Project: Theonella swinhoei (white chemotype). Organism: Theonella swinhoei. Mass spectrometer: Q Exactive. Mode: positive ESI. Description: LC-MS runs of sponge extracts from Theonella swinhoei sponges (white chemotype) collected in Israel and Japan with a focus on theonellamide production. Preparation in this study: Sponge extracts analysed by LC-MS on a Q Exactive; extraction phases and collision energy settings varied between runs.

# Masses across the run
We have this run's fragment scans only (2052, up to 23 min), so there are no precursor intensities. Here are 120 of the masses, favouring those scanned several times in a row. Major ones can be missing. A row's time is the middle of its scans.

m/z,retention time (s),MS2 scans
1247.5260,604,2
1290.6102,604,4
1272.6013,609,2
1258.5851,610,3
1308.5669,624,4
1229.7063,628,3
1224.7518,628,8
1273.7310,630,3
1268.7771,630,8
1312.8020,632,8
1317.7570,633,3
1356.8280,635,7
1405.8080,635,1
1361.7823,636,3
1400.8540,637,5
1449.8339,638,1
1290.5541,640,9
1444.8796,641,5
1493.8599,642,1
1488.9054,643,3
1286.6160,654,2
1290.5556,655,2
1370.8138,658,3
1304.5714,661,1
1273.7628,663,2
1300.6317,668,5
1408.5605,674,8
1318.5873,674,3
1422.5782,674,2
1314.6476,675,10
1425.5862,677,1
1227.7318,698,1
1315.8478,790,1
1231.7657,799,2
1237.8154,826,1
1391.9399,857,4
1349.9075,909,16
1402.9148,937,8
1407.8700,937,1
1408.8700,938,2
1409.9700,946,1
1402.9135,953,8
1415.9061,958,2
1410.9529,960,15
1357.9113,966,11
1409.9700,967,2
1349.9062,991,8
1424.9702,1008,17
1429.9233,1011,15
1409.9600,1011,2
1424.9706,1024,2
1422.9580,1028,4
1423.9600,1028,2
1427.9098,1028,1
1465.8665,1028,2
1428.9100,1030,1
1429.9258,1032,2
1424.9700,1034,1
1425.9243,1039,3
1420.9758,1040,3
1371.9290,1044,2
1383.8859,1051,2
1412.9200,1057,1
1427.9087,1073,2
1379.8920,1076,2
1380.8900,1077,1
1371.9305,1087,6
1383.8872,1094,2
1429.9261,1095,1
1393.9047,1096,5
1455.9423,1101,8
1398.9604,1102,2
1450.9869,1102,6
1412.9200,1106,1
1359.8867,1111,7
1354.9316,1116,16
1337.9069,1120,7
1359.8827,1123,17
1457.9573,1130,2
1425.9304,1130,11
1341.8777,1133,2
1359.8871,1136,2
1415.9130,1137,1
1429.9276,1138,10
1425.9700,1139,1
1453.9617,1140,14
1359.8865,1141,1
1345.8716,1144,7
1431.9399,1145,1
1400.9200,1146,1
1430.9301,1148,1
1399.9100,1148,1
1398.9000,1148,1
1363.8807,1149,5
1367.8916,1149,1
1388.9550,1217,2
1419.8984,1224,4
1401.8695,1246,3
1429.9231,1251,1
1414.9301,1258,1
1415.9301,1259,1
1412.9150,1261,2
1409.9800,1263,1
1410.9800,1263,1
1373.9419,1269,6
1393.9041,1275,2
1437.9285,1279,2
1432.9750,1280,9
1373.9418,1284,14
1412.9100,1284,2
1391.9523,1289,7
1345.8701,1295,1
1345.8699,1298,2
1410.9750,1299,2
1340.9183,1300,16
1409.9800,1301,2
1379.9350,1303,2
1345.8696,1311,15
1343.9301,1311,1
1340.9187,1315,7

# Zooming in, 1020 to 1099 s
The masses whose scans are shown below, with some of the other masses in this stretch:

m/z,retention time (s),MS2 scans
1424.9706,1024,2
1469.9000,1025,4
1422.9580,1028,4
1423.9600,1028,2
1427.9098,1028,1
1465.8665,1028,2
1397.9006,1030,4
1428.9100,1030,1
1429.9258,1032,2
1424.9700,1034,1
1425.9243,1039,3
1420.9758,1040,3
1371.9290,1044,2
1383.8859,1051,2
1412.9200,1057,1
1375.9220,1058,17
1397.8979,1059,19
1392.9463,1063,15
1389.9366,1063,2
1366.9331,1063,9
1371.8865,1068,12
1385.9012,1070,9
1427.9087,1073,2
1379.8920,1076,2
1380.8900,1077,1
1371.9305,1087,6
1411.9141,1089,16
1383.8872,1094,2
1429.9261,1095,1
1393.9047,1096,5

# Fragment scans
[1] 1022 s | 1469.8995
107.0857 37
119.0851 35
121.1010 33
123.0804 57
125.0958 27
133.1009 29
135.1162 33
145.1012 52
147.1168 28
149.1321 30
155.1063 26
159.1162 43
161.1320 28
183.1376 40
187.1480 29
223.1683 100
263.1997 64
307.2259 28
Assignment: By mass alone: 107.0857 C8H11+. Formula: undetermined. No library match.

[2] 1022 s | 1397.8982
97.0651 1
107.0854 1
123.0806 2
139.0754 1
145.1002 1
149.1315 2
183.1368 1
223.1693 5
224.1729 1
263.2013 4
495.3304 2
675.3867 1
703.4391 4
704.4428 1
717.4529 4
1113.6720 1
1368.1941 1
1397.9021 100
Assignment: [M+Na]+ of C77H130O20; a weak lead is swinholide B, COC1CC(C)OC(CCC(C)C(O)C(C)C2OC(=O)C=CC(C)=CCC(O)CC3C=CCC(CC(OC)C(C)C(O)CC(O)C(C)C(C(C)C(O)C(C)CCC4CC(OC)CC(C)O4)OC(=O)C=CC(C)=CCC(O)CC4C=CCC(CC(OC)CC(O)CC(O)C2C)O4)O3)C1 or something close to it. A better scan would help confirm this. Estimated probability 0.50.
Annotated peaks:
  97.0651: C6H9O+
  107.0854: C8H11+
  139.0754: C8H11O2+
  495.3304: C26H48NaO7+
  1397.9021: precursor

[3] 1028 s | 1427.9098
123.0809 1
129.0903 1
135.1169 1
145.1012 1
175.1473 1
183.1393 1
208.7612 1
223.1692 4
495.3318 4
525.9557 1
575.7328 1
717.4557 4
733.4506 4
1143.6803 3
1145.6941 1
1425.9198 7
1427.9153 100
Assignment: Formula: undetermined. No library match.

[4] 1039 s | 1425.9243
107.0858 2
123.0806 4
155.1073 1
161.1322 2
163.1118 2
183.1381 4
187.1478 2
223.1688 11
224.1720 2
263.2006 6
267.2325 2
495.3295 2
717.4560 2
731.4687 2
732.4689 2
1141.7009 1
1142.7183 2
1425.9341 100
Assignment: By mass alone: 107.0858 C8H11+. Formula: undetermined. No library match.

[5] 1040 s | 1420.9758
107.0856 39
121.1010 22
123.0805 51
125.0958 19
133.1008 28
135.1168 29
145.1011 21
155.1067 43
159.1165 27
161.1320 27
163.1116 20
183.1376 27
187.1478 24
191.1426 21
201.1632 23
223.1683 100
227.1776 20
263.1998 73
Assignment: By mass alone: 107.0856 C8H11+. Formula: undetermined. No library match.

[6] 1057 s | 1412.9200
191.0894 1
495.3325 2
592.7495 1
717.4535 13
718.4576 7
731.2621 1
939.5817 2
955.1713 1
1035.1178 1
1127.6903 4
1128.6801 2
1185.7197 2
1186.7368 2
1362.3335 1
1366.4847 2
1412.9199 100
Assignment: Tentative composition C78H132NaO20+. What was isolated is the M+1 isotope of that ion.

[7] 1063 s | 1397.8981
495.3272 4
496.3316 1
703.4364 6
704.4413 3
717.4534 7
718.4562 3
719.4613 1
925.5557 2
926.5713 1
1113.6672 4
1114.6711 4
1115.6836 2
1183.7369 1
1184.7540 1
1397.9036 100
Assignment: Ion C77H130NaO20+, likely [M+Na]+ of C77H130O20; structure open.

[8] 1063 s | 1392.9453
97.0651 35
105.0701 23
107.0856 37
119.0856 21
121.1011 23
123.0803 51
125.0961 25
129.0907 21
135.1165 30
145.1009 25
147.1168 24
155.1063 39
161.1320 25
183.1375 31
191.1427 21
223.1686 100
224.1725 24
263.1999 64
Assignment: Tentative composition C77H134NO20+. This ion alone may not settle the call. Estimated probability 0.81.
Annotated peaks:
  97.0651: C6H9O+
  105.0701: C8H9+
  107.0856: C8H11+
  119.0856: C9H11+

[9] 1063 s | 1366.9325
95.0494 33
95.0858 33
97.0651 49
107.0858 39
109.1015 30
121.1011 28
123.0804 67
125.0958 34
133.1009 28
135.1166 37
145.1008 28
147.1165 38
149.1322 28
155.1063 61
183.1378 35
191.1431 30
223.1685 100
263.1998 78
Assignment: By mass alone: 109.1015 C8H13+, 107.0858 C8H11+, 97.0651 C6H9O+, 95.0858 C7H11+, 95.0494 C6H7O+. Formula: undetermined. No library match.

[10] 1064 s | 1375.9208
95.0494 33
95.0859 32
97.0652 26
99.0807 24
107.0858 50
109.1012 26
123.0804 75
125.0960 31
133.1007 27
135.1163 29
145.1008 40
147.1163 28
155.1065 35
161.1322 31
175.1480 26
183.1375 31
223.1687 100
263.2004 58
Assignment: Tentative composition C77H131O20+. Estimated probability 0.83.
Annotated peaks:
  95.0494: C6H7O+
  95.0859: C7H11+
  97.0652: C6H9O+
  99.0807: C6H11O+
  107.0858: C8H11+
  109.1012: C8H13+

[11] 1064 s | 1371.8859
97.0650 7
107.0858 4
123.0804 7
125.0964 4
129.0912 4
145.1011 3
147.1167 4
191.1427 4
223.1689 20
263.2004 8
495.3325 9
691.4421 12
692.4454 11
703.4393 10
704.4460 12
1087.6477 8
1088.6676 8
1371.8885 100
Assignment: By mass alone: 107.0858 C8H11+, 97.0650 C6H9O+. Formula: undetermined. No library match.

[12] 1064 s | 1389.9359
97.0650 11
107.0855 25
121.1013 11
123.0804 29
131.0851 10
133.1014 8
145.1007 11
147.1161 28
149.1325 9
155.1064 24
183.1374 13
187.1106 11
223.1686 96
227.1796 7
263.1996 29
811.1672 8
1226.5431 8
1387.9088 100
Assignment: Tentative composition C78H133O20+. A better scan would help confirm this.

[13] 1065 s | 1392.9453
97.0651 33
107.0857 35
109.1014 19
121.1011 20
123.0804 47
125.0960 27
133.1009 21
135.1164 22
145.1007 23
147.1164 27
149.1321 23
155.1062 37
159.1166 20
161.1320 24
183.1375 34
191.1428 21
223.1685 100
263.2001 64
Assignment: Tentative composition C77H134NO20+. This ion alone may not settle the call.

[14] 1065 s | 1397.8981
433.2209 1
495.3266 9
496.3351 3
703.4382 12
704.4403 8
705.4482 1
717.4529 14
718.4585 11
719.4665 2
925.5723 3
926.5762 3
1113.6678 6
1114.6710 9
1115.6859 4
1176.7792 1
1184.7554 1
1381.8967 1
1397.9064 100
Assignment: Ion C77H130NaO20+, likely [M+Na]+ of C77H130O20; structure open.

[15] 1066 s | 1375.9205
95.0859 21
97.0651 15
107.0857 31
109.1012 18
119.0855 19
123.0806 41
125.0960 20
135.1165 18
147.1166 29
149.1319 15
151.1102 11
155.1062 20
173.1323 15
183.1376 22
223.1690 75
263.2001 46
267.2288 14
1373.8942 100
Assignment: Tentative composition C77H131O20+.

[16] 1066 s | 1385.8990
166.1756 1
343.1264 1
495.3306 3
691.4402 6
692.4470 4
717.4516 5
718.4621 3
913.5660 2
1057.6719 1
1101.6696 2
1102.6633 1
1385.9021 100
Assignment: Tentative composition C76H130NaO20+. A better scan would help confirm this.

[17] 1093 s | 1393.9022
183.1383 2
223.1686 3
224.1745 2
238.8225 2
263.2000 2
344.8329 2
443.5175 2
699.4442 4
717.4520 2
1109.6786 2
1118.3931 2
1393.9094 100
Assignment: Tentative composition C78H130NaO19+. This ion alone may not settle the call.

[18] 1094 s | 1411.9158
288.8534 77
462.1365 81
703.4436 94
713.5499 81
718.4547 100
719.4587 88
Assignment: Tentative composition C78H132NaO20+. A better scan would help confirm this. Much of the strong signal is not assigned to this ion.

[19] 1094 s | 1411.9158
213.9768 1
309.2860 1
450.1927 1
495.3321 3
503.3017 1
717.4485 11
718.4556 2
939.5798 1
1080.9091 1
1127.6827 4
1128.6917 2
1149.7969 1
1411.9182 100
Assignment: Tentative composition C78H132NaO20+.

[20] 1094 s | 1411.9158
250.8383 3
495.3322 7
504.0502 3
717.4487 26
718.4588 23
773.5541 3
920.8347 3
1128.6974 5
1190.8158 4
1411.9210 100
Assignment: Tentative composition C78H132NaO20+. This ion alone may not settle the call.

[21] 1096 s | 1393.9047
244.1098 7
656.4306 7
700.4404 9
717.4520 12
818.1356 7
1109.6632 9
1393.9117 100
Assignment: Tentative composition C78H130NaO19+. This ion alone may not settle the call.

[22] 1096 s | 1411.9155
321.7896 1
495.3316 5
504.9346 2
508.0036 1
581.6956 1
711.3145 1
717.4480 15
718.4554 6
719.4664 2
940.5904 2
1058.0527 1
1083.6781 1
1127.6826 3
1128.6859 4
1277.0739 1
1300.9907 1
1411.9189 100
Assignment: Tentative composition C78H132NaO20+.

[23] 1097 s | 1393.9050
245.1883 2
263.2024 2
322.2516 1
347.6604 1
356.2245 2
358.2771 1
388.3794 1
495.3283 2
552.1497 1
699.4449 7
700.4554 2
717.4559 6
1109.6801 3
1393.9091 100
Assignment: Tentative composition C78H130NaO19+. This ion alone may not settle the call.

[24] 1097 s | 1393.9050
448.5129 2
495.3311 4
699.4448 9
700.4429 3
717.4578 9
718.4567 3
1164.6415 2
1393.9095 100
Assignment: Tentative composition C78H130NaO19+. This ion alone may not settle the call.

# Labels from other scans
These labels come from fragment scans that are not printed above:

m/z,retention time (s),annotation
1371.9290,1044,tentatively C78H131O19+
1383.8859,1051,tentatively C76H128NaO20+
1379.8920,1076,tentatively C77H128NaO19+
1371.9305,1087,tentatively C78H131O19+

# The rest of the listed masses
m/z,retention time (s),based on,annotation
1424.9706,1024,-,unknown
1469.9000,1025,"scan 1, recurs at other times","unknown (perhaps background, or a peak's tail)"
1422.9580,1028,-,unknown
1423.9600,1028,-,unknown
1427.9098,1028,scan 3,unknown
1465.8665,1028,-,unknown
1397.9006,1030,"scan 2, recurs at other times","tentatively swinholide B or an isomer, C77H130O20 [M+Na]+ (perhaps background, or a peak's tail)"
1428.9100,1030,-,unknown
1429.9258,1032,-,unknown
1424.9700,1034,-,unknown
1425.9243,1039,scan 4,unknown
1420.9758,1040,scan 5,unknown
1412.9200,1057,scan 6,perhaps an isotope peak of C78H132NaO20+
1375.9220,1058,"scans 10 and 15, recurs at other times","tentatively C77H131O20+ (perhaps background, or a peak's tail)"
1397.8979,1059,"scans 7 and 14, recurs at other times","probably C77H130O20 [M+Na]+ (perhaps background, or a peak's tail)"
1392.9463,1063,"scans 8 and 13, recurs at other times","tentatively C77H134NO20+ (perhaps background, or a peak's tail)"
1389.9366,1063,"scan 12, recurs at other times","tentatively C78H133O20+ (perhaps background, or a peak's tail)"
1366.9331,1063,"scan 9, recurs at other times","unknown (perhaps background, or a peak's tail)"
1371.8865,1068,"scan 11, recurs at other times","unknown (perhaps background, or a peak's tail)"
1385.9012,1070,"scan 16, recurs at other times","tentatively C76H130NaO20+ (perhaps background, or a peak's tail)"
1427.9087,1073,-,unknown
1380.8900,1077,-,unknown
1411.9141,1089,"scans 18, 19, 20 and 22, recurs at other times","tentatively C78H132NaO20+ (the spectrum may be mixed) (perhaps background, or a peak's tail)"
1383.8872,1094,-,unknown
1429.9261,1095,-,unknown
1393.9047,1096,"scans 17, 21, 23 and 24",tentatively C78H130NaO19+